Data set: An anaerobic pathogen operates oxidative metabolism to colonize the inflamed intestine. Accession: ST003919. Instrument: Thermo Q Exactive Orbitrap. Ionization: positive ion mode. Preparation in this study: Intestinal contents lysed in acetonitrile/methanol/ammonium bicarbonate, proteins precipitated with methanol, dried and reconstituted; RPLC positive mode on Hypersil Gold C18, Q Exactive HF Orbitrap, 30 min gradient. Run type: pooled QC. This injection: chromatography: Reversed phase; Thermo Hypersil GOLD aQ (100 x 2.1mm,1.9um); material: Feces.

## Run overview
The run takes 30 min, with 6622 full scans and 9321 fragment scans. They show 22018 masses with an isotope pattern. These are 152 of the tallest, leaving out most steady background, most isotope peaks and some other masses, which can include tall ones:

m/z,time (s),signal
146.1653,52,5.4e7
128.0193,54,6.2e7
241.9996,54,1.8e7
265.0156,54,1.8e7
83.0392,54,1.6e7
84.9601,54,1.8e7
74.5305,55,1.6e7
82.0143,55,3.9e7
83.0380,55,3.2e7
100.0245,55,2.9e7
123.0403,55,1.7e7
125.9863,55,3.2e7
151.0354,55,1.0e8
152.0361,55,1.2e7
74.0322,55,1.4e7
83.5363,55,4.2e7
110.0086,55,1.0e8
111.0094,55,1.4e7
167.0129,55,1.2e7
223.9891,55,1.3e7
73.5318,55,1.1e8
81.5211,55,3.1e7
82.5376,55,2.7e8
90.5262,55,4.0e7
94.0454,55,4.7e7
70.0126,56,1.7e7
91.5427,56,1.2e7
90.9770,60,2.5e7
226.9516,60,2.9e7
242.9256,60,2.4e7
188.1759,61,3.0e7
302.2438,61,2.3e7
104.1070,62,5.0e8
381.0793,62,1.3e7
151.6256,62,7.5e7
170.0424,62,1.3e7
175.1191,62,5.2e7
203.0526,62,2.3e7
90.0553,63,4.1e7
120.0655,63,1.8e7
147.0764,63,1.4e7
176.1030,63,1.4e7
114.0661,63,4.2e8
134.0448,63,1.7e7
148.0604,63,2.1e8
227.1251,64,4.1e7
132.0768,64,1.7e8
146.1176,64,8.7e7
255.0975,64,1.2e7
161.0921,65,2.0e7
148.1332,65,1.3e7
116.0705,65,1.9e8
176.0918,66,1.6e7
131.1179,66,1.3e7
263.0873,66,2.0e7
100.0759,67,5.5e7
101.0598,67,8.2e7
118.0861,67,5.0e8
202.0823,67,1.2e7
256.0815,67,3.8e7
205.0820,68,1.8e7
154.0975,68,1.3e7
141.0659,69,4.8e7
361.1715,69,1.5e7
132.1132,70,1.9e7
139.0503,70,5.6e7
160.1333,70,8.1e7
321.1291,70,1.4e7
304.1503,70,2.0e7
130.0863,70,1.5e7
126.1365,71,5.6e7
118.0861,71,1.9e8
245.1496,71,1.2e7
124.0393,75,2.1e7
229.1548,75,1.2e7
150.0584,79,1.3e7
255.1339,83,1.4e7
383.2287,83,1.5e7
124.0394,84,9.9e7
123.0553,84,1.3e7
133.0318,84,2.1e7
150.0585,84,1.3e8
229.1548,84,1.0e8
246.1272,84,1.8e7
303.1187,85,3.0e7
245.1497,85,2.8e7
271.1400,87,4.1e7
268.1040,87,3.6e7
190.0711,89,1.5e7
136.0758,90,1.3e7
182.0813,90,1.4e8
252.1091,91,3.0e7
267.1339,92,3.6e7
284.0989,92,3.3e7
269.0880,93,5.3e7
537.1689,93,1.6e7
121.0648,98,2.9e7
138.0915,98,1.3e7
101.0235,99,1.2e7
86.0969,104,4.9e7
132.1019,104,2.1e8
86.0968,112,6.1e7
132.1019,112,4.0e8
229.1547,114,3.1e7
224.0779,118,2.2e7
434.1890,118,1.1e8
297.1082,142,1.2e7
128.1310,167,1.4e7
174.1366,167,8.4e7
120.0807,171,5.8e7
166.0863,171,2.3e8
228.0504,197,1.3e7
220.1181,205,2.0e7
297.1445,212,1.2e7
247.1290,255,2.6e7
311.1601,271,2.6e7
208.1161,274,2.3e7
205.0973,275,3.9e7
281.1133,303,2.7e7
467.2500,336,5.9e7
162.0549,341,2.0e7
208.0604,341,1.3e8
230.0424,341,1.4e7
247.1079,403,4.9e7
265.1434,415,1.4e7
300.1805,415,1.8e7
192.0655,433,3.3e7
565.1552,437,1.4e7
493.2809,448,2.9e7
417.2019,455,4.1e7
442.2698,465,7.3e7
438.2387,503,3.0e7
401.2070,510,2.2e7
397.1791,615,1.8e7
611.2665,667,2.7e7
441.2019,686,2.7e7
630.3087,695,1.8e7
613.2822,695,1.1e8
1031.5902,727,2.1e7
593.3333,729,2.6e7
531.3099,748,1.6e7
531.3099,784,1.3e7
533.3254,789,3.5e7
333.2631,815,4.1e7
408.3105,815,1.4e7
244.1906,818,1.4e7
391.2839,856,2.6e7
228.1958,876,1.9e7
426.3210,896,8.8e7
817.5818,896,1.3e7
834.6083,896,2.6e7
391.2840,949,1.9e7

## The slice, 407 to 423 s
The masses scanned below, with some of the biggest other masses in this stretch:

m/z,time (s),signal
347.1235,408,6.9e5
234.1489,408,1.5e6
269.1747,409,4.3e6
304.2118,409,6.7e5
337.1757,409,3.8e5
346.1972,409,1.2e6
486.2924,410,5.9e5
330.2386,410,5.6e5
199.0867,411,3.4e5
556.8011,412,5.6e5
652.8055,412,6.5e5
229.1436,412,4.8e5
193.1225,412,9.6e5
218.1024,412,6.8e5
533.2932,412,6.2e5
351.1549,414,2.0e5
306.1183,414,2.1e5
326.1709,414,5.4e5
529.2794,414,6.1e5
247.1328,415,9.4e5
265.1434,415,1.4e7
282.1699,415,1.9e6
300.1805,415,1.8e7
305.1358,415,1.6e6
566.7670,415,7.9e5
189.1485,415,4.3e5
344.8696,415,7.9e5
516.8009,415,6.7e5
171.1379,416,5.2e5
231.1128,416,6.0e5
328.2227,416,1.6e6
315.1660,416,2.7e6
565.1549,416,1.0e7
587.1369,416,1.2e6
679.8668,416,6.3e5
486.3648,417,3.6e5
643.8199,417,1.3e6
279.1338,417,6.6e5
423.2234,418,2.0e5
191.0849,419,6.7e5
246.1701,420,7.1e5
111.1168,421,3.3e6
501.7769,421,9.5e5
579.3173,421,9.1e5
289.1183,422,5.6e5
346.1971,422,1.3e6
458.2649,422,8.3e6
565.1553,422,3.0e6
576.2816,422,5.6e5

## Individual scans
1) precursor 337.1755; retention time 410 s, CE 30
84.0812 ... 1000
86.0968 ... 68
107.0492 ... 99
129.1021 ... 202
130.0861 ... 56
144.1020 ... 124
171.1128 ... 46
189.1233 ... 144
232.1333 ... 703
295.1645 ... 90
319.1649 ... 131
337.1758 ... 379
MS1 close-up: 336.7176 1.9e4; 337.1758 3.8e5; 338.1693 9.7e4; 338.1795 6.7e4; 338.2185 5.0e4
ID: Likely formula C17H24N2O5 ([M+H]+, ion C17H25N2O5+). Confidence 0.97. Class: Carboxylic acids and derivatives.
Ranked candidates for C17H24N2O5 [M+H]+:
  CC(=O)NC(CCCCNC(=O)CCc1ccc(O)cc1)C(=O)O (in silico) 0.13
  CC(=O)NC(CCCCNC(Cc1ccccc1)C(=O)O)C(=O)O 0.08
  something else 0.79
Fragment ions:
  84.0812 C5H10N+
  86.0968 C5H12N+
  107.0492 C7H7O+
  129.1021 C6H13N2O+
  130.0861 C6H12NO2+
  144.1020 C7H14NO2+
  171.1128 C8H15N2O2+
  189.1233 C8H17N2O3+
  232.1333 C14H18NO2+
  295.1645 C15H23N2O4+ (C2H2O lost)
  319.1649 C17H23N2O4+ (H2O lost)
  337.1758 precursor

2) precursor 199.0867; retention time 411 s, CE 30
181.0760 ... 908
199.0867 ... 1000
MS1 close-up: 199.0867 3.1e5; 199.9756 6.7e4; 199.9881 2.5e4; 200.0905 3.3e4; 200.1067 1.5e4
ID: Likely formula C12H10N2O ([M+H]+, ion C12H11N2O+). Confidence 0.99.
Ranked candidates for C12H10N2O [M+H]+:
  OCc1nccc2c1[nH]c1ccccc12 0.18
  9H-pyrido[3,4-b]indol-3-ylmethanol, OCc1cc2c(cn1)[nH]c1ccccc12 0.09
  something else 0.73
Fragment ions:
  181.0760 C12H9N2+ (H2O lost)
  199.0867 precursor

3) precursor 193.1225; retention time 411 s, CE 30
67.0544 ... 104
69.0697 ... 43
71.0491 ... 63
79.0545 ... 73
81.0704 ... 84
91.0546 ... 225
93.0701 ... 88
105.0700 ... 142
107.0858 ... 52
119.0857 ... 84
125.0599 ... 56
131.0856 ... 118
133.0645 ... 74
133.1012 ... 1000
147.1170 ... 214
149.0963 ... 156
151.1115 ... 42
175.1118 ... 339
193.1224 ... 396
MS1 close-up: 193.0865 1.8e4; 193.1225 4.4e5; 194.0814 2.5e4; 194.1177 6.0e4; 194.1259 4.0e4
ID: Ion formula C12H17O2+; adduct and structure open. Confidence 1.00.
Fragment ions:
  67.0544 C5H7+
  69.0697 C5H9+
  71.0491 C4H7O+
  79.0545 C6H7+
  81.0704 C6H9+
  91.0546 C7H7+
  93.0701 C7H9+
  105.0700 C8H9+ (C4H8O2 lost)
  107.0858 C8H11+ (C4H6O2 lost)
  119.0857 C9H11+ (C3H6O2 lost)
  125.0599 C7H9O2+ (C5H8 lost)
  131.0856 C10H11+ (C2H6O2 lost)
  133.0645 C9H9O+ (C3H8O lost)
  133.1012 C10H13+ (C2H4O2 lost)
  147.1170 C11H15+ (CH2O2 lost)
  149.0963 C10H13O+ (C2H4O lost)
  151.1115 C10H15O+ (C2H2O lost)
  175.1118 C12H15O+ (H2O lost)
  193.1224 precursor

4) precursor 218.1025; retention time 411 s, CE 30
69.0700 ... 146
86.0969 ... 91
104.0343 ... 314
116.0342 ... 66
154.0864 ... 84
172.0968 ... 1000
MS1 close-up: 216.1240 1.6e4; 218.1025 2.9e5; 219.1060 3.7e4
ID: Likely formula C9H15NO5 ([M+H]+, ion C9H16NO5+). Confidence 1.00. Class: Carboxylic acids and derivatives.
Ranked candidates for C9H15NO5 [M+H]+:
  2-[(2-carboxyacetyl)amino]-3-methylpentanoic acid, CCC(C)C(NC(=O)CC(=O)O)C(=O)O (in silico) 0.19
  something else 0.81
Fragment ions:
  69.0700 C5H9+
  86.0969 C5H12N+
  104.0343 C3H6NO3+
  116.0342 C4H6NO3+
  154.0864 C8H12NO2+ (CH2O2 + H2O lost)
  172.0968 C8H14NO3+ (CH2O2 lost)

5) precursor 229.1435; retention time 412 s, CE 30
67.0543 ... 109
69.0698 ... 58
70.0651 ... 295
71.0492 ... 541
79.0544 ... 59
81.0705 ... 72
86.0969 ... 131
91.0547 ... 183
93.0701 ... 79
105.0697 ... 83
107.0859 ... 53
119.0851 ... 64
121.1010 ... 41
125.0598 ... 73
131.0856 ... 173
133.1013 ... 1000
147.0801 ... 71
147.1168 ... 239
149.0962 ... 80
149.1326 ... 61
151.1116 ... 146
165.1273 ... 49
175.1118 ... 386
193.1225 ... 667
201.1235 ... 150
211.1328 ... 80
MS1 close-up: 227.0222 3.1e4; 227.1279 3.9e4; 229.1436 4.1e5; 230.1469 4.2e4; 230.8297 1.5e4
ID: C12H21O4+ fits the precursor's mass; [M+H]+ of C12H20O4. Structure not assigned.
Fragment ions:
  67.0543 C5H7+
  69.0698 C5H9+
  71.0492 C4H7O+
  79.0544 C6H7+
  81.0705 C6H9+
  91.0547 C7H7+
  93.0701 C7H9+
  105.0697 C8H9+
  107.0859 C8H11+
  119.0851 C9H11+
  121.1010 C9H13+
  125.0598 C7H9O2+
  131.0856 C10H11+
  133.1013 C10H13+
  147.0801 C10H11O+
  147.1168 C11H15+
  149.0962 C10H13O+
  149.1326 C11H17+ (CH4O4 lost)
  151.1116 C10H15O+ (C2H6O3 lost)
  165.1273 C11H17O+ (CH2O2 + H2O lost)
  175.1118 C12H15O+ (3 H2O lost)
  193.1225 C12H17O2+ (2 H2O lost)
  211.1328 C12H19O3+ (H2O lost)

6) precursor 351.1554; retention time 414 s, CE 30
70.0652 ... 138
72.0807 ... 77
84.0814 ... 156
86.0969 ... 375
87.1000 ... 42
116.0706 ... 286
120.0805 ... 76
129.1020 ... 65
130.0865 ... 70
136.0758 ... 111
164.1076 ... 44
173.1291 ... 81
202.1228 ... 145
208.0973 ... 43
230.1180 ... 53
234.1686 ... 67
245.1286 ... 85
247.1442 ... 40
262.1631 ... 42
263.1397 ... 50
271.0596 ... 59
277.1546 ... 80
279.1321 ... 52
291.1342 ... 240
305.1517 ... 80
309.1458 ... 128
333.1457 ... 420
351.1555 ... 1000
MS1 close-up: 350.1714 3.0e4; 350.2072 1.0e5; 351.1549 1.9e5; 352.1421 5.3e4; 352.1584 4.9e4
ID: Likely formula C17H22N2O6 ([M+H]+, ion C17H23N2O6+). Confidence 0.76.
Fragment ions:
  70.0652 C4H8N+
  72.0807 C4H10N+
  84.0814 C5H10N+
  86.0969 C5H12N+
  116.0706 C5H10NO2+
  120.0805 C8H10N+
  129.1020 C6H13N2O+
  130.0865 C6H12NO2+
  136.0758 C8H10NO+
  164.1076 C10H14NO+
  173.1291 C8H17N2O2+
  202.1228 C13H16NO+
  208.0973 C11H14NO3+
  230.1180 C14H16NO2+
  245.1286 C14H17N2O2+
  247.1442 C14H19N2O2+
  263.1397 C14H19N2O3+ (C3H4O3 lost)
  277.1546 C15H21N2O3+ (C2H2O3 lost)
  291.1342 C15H19N2O4+ (C2H4O2 lost)
  333.1457 C17H21N2O5+ (H2O lost)
  351.1555 precursor

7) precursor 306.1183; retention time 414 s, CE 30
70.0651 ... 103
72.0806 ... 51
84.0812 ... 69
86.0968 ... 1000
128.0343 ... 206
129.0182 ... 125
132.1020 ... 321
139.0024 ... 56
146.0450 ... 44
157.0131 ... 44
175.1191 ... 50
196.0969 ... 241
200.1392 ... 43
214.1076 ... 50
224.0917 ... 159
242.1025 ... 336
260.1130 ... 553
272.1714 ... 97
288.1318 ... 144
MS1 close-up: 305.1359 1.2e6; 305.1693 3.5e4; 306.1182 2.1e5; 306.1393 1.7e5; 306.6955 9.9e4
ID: Likely formula C12H19NO8 ([M+H]+, ion C12H20NO8+). Confidence 0.98. Class: Carboxylic acids and derivatives.
Ranked candidates for C12H19NO8 [M+H]+:
  CCC(C)C(NC(=O)CC(O)(CC(=O)O)C(=O)O)C(=O)O (in silico) 0.09
  CCC(C)C(NC(=O)C(O)(CC(=O)O)CC(=O)O)C(=O)O (in silico) 0.06
  something else 0.85
Fragment ions:
  70.0651 C4H8N+
  72.0806 C4H10N+
  84.0812 C5H10N+
  86.0968 C5H12N+
  128.0343 C5H6NO3+
  129.0182 C5H5O4+
  132.1020 C6H14NO2+
  146.0450 C5H8NO4+
  157.0131 C6H5O5+
  196.0969 C10H14NO3+
  214.1076 C10H16NO4+ (C2H4O4 lost)
  224.0917 C11H14NO4+
  242.1025 C11H16NO5+ (CH2O2 + H2O lost)
  260.1130 C11H18NO6+ (CH2O2 lost)

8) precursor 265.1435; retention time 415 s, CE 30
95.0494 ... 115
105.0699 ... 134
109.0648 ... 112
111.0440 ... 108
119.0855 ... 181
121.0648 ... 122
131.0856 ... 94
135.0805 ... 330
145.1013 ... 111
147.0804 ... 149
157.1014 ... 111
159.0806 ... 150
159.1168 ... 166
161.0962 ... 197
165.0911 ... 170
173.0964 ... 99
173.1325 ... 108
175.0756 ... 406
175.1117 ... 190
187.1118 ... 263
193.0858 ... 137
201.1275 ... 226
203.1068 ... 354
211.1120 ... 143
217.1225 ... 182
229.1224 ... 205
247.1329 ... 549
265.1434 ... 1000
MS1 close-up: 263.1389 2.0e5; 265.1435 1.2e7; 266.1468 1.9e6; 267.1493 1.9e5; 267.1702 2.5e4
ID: Ion formula C15H21O4+; adduct and structure open. May be an in-source fragment. Confidence 1.00.
Fragment ions:
  95.0494 C6H7O+
  105.0699 C8H9+
  109.0648 C7H9O+
  111.0440 C6H7O2+
  119.0855 C9H11+
  121.0648 C8H9O+
  131.0856 C10H11+
  135.0805 C9H11O+
  145.1013 C11H13+
  147.0804 C10H11O+
  157.1014 C12H13+
  159.0806 C11H11O+
  159.1168 C12H15+
  161.0962 C11H13O+
  165.0911 C10H13O2+
  173.0964 C12H13O+ (C3H8O3 lost)
  173.1325 C13H17+ (C2H4O4 lost)
  175.0756 C11H11O2+ (C4H10O2 lost)
  175.1117 C12H15O+ (C3H6O3 lost)
  187.1118 C13H15O+ (C2H6O3 lost)
  193.0858 C11H13O3+ (C4H8O lost)
  201.1275 C14H17O+ (CH2O2 + H2O lost)
  203.1068 C13H15O2+ (C2H6O2 lost)
  211.1120 C15H15O+ (3 H2O lost)
  217.1225 C14H17O2+ (CH4O2 lost)
  229.1224 C15H17O2+ (2 H2O lost)
  247.1329 C15H19O3+ (H2O lost)
  265.1434 precursor

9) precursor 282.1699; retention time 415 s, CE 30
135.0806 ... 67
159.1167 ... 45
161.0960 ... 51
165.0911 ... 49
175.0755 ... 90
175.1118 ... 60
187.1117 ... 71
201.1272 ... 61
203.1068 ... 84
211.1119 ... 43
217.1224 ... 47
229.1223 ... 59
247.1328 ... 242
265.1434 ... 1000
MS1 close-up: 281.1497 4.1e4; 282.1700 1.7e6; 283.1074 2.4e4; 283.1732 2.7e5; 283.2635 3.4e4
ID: Elutes with scan 8, and together they fit one molecule, C15H20O4, as [M+H]+ there and [M+NH4]+ here. The ion is then C15H24NO4+.
Fragment ions:
  135.0806 C9H11O+
  159.1167 C12H15+
  161.0960 C11H13O+
  165.0911 C10H13O2+
  175.1118 C12H15O+
  187.1117 C13H15O+
  201.1272 C14H17O+
  203.1068 C13H15O2+
  211.1119 C15H15O+
  217.1224 C14H17O2+
  229.1223 C15H17O2+ (2 H2O + NH3 lost)
  247.1328 C15H19O3+ (H2O + NH3 lost)
  265.1434 C15H21O4+ (NH3 lost)

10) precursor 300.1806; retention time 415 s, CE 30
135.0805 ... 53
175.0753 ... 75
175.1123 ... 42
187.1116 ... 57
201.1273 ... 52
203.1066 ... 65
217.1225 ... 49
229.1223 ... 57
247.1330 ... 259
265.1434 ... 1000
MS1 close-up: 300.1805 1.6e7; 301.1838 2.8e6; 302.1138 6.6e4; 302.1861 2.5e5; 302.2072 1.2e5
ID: Ion formula C15H26NO5+; adduct and structure open. Confidence 1.00.
Fragment ions:
  135.0805 C9H11O+
  175.1123 C12H15O+
  187.1116 C13H15O+
  201.1273 C14H17O+
  203.1066 C13H15O2+
  217.1225 C14H17O2+
  229.1223 C15H17O2+
  247.1330 C15H19O3+ (2 H2O + NH3 lost)
  265.1434 C15H21O4+ (H2O + NH3 lost)

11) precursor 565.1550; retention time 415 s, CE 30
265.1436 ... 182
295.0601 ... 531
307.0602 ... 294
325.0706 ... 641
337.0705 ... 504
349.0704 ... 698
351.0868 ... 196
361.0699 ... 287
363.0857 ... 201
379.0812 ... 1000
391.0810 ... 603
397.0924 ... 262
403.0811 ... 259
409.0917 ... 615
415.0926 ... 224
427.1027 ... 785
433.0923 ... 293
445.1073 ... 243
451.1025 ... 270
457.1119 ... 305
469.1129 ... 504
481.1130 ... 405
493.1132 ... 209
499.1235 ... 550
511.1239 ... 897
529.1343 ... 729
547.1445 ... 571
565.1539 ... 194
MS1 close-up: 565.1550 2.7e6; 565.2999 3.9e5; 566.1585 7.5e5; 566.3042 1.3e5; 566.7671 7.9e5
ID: C26H28O14, seen as [M+H]+. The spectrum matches Isoschaftoside, O=c1cc(-c2ccc(O)cc2)oc2c(C3OC(CO)C(O)C(O)C3O)c(O)c(C3OCC(O)C(O)C3O)c(O)c12 (MSI level 2). No standard was run, so an isomer is possible. (Phenylpropanoids and polyketides / Flavonoids).
Fragment ions:
  295.0601 C17H11O5+
  307.0602 C18H11O5+
  325.0706 C18H13O6+
  337.0705 C19H13O6+
  351.0868 C20H15O6+
  397.0924 C21H17O8+
  403.0811 C23H15O7+
  427.1027 C22H19O9+
  433.0923 C24H17O8+
  451.1025 C24H19O9+
  457.1119 C23H21O10+
  469.1129 C24H21O10+
  481.1130 C25H21O10+
  493.1132 C26H21O10+
  499.1235 C25H23O11+
  511.1239 C26H23O11+ (3 H2O lost)
  529.1343 C26H25O12+ (2 H2O lost)
  547.1445 C26H27O13+ (H2O lost)
  565.1539 precursor

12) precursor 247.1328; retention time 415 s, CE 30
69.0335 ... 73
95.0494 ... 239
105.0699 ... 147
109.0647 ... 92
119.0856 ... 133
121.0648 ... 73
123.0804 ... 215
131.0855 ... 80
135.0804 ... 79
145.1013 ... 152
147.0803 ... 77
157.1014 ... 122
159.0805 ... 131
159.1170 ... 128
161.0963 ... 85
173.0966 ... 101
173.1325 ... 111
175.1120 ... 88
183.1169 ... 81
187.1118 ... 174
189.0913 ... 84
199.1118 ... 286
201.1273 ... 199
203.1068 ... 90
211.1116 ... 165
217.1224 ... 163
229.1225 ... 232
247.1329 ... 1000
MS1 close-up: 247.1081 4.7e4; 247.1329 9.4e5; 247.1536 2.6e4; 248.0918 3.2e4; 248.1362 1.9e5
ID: Appears at about the same time as scan 9, and the two masses fit one molecule, C15H20O4, as [M+NH4]+ there and [M+H-H2O]+ here. That would make the ion C15H19O3+.
Fragment ions:
  69.0335 C4H5O+
  95.0494 C6H7O+
  105.0699 C8H9+
  109.0647 C7H9O+
  119.0856 C9H11+
  121.0648 C8H9O+
  123.0804 C8H11O+
  131.0855 C10H11+
  135.0804 C9H11O+
  145.1013 C11H13+
  147.0803 C10H11O+
  157.1014 C12H13+ (C3H6O3 lost)
  159.0805 C11H11O+ (C4H8O2 lost)
  159.1170 C12H15+ (C3H4O3 lost)
  161.0963 C11H13O+ (C4H6O2 lost)
  173.0966 C12H13O+ (C3H6O2 lost)
  173.1325 C13H17+ (C2H2O3 lost)
  175.1120 C12H15O+ (C3H4O2 lost)
  183.1169 C14H15+ (CH2O2 + H2O lost)
  187.1118 C13H15O+ (C2H4O2 lost)
  189.0913 C12H13O2+ (C3H6O lost)
  199.1118 C14H15O+ (CH4O2 lost)
  201.1273 C14H17O+ (CH2O2 lost)
  203.1068 C13H15O2+ (C2H4O lost)
  211.1116 C15H15O+ (2 H2O lost)
  217.1224 C14H17O2+ (CH2O lost)
  229.1225 C15H17O2+ (H2O lost)
  247.1329 precursor

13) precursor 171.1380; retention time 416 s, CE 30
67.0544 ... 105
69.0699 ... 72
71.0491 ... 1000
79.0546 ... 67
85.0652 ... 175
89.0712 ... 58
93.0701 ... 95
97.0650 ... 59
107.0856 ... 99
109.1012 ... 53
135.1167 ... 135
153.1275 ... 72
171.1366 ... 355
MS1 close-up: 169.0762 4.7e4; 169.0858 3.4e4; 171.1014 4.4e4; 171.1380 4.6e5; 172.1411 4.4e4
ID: Ion formula C10H19O2+; adduct and structure open. May be an in-source fragment. Confidence 1.00.
Fragment ions:
  67.0544 C5H7+
  69.0699 C5H9+
  71.0491 C4H7O+
  79.0546 C6H7+
  85.0652 C5H9O+ (C5H10O lost)
  93.0701 C7H9+
  97.0650 C6H9O+ (C4H10O lost)
  107.0856 C8H11+
  109.1012 C8H13+ (C2H6O2 lost)
  135.1167 C10H15+ (2 H2O lost)
  153.1275 C10H17O+ (H2O lost)
  171.1366 precursor

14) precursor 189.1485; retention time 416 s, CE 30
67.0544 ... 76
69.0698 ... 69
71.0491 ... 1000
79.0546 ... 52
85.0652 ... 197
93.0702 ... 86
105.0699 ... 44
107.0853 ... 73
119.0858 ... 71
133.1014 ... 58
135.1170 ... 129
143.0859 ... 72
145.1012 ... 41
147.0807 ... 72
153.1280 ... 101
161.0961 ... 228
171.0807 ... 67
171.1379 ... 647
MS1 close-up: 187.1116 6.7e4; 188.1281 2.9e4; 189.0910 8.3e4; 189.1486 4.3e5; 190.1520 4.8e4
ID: Likely formula C10H20O3 ([M+H]+, ion C10H21O3+). Confidence 0.93.
Ranked candidates for C10H20O3 [M+H]+:
  10-Hydroxydecanoic acid, O=C(O)CCCCCCCCCO 0.06
  2,6-Dimethyl-7-octene-2,3,6-triol, C=CC(C)(O)CCC(O)C(C)(C)O 0.04
  something else 0.90
Fragment ions:
  67.0544 C5H7+
  69.0698 C5H9+
  71.0491 C4H7O+
  79.0546 C6H7+
  85.0652 C5H9O+
  93.0702 C7H9+
  105.0699 C8H9+
  107.0853 C8H11+
  119.0858 C9H11+
  135.1170 C10H15+ (3 H2O lost)
  153.1280 C10H17O+ (2 H2O lost)
  171.1379 C10H19O2+ (H2O lost)

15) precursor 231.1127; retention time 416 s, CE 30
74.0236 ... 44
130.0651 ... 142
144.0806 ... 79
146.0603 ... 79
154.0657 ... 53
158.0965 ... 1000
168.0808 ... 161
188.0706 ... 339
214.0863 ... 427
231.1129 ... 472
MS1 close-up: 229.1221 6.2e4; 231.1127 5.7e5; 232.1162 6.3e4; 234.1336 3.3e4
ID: C13H14N2O2, seen as [M+H]+. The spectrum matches Tetrahydroharman-3-carboxylic acid, CC1NC(C(=O)O)Cc2c1[nH]c1ccccc21 (MSI level 2). (Alkaloids and derivatives > Harmala alkaloids).
Fragment ions:
  74.0236 C2H4NO2+
  130.0651 C9H8N+ indolylmethyl (quinolinium)
  144.0806 C10H10N+ (C3H5NO2 lost)
  146.0603 C9H8NO+ (C4H7NO lost)
  154.0657 C11H8N+ (C2H7NO2 lost)
  158.0965 C11H12N+ (C2H3NO2 lost)
  168.0808 C12H10N+ (CH5NO2 lost)
  188.0706 C11H10NO2+ (C2H5N lost)
  214.0863 C13H12NO2+ (NH3 lost)
  231.1129 precursor

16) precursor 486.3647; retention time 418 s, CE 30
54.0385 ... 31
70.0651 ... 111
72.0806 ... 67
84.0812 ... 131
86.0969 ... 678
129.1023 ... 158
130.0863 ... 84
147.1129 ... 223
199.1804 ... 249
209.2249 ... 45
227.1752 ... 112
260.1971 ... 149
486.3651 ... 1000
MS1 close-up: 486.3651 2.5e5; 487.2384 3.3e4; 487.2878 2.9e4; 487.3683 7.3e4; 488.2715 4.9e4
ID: Ion formula C24H48N5O5+; adduct and structure open. Confidence 1.00. Class: Polypeptides.
Fragment ions:
  70.0651 C4H8N+
  72.0806 C4H10N+
  84.0812 C5H10N+
  86.0969 C5H12N+
  129.1023 C6H13N2O+
  130.0863 C6H12NO2+
  147.1129 C6H15N2O2+
  199.1804 C11H23N2O+
  227.1752 C12H23N2O2+
  260.1971 C12H26N3O3+
  486.3651 precursor

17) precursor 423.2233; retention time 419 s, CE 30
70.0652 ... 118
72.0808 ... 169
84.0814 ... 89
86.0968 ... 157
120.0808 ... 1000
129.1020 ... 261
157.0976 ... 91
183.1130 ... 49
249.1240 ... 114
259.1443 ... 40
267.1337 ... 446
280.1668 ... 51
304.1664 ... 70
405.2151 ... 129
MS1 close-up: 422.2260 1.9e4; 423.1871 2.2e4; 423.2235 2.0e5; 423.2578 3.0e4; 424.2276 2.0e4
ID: Likely formula C20H30N4O6 ([M+H]+, ion C20H31N4O6+). Confidence 0.98. Class: Polypeptides.
Ranked candidates for C20H30N4O6 [M+H]+:
  CC(C)C(NC(=O)CN)C(=O)NC(Cc1ccccc1)C(=O)NC(C(=O)O)C(C)O (in silico) 0.17
  something else 0.83
Fragment ions:
  70.0652 C4H8N+
  72.0808 C4H10N+
  84.0814 C5H10N+
  86.0968 C5H12N+
  120.0808 C8H10N+
  129.1020 C6H13N2O+
  157.0976 C7H13N2O2+
  183.1130 C9H15N2O2+
  249.1240 C13H17N2O3+
  259.1443 C15H19N2O2+
  267.1337 C13H19N2O4+
  304.1664 C16H22N3O3+

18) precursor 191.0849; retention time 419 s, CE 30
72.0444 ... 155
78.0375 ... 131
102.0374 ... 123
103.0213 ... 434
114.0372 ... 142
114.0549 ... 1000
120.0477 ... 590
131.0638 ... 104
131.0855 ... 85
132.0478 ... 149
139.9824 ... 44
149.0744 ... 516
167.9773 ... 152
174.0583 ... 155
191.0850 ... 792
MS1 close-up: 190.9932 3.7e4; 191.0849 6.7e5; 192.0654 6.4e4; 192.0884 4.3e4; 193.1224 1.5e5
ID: Ion formula C7H15N2O2S+; adduct and structure open. Confidence 1.00. Class: Carboxylic acids and derivatives.
Fragment ions:
  72.0444 C3H6NO+
  78.0375 C2H8NS+
  102.0374 C4H8NS+ (C3H7NO2 lost)
  103.0213 C4H7OS+ (C3H8N2O lost)
  114.0372 C5H8NS+ (C2H7NO2 lost)
  114.0549 C5H8NO2+ (C2H7NS lost)
  120.0477 C4H10NOS+ (C3H5NO lost)
  131.0638 C5H11N2S+ (C2H4O2 lost)
  132.0478 C5H10NOS+ (C2H5NO lost)
  149.0744 C5H13N2OS+ (C2H2O lost)
  174.0583 C7H12NO2S+ (NH3 lost)
  191.0850 precursor

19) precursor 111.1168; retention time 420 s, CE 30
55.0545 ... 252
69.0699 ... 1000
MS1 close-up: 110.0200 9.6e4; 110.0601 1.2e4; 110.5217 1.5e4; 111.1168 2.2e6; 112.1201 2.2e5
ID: Ion formula C8H15+; adduct and structure open. Confidence 1.00.
Fragment ions:
  55.0545 C4H7+ (C4H8 lost)
  69.0699 C5H9+ (C3H6 lost)

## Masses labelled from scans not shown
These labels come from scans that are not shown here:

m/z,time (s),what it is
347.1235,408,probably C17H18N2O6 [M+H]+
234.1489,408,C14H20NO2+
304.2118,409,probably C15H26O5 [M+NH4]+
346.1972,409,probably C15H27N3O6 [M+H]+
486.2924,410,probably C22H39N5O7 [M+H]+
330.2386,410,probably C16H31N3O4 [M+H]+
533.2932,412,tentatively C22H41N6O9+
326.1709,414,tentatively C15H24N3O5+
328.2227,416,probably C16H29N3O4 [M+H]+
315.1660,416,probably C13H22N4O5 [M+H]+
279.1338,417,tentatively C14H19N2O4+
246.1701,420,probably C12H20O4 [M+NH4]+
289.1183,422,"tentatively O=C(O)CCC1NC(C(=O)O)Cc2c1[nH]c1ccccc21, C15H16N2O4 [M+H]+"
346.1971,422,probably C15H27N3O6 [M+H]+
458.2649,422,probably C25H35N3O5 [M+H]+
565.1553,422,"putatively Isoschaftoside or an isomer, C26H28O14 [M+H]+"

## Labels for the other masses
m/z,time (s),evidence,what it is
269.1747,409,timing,probably [M+H-H2O]+ of the molecule that gives 304.2118 (C15H26O5)
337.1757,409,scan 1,probably C17H24N2O5 [M+H]+
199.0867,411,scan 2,probably C12H10N2O [M+H]+
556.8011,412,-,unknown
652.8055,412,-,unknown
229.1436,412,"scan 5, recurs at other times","probably C12H20O4 [M+H]+ (perhaps background, or a peak's tail)"
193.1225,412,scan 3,C12H17O2+
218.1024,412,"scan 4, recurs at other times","probably C9H15NO5 [M+H]+ (perhaps background, or a peak's tail)"
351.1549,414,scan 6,probably C17H22N2O6 [M+H]+
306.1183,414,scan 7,probably C12H19NO8 [M+H]+
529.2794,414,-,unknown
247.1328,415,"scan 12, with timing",probably [M+H-2H2O]+ of the molecule that gives 300.1805 (C15H22O5)
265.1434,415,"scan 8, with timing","C15H21O4+, probably an in-source fragment of the molecule that gives 565.1549 (putatively Isoschaftoside)"
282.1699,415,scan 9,probably C15H20O4 [M+NH4]+
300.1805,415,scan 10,"C15H26NO5+, which with 305.1358 and 247.1328 fits [M+NH4]+ of C15H22O5"
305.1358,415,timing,probably [M+Na]+ of the molecule that gives 300.1805 (C15H22O5)
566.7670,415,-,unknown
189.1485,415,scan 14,probably C10H20O3 [M+H]+
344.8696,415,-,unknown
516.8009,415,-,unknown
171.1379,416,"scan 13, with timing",probably [M+H-H2O]+ of the molecule that gives 189.1485 (C10H20O3)
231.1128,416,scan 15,"putatively Tetrahydroharman-3-carboxylic acid, C13H14N2O2 [M+H]+"
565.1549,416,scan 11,"putatively Isoschaftoside, C26H28O14 [M+H]+"
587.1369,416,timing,probably [M+Na]+ of the molecule that gives 565.1549 (putatively Isoschaftoside)
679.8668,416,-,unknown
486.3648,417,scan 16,C24H48N5O5+
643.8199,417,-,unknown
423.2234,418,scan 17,probably C20H30N4O6 [M+H]+
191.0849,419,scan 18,C7H15N2O2S+
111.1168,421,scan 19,C8H15+
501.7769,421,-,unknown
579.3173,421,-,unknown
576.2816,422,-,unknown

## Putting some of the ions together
- At 409 s, 2 masses probably come from one molecule, C15H26O5: 304.2118 [M+NH4]+ and 269.1747 [M+H-H2O]+.
- At 415 s, 3 masses probably come from one molecule, C15H22O5: 300.1805 [M+NH4]+, 305.1358 [M+Na]+ and 247.1328 [M+H-2H2O]+.
- At 415 s, 2 masses probably come from one molecule, C10H20O3: 189.1485 [M+H]+ and 171.1379 [M+H-H2O]+.
- At 416 s, 3 masses probably come from one molecule, putatively Isoschaftoside (C26H28O14): 565.1549 [M+H]+, 587.1369 [M+Na]+ and 265.1434 fragment.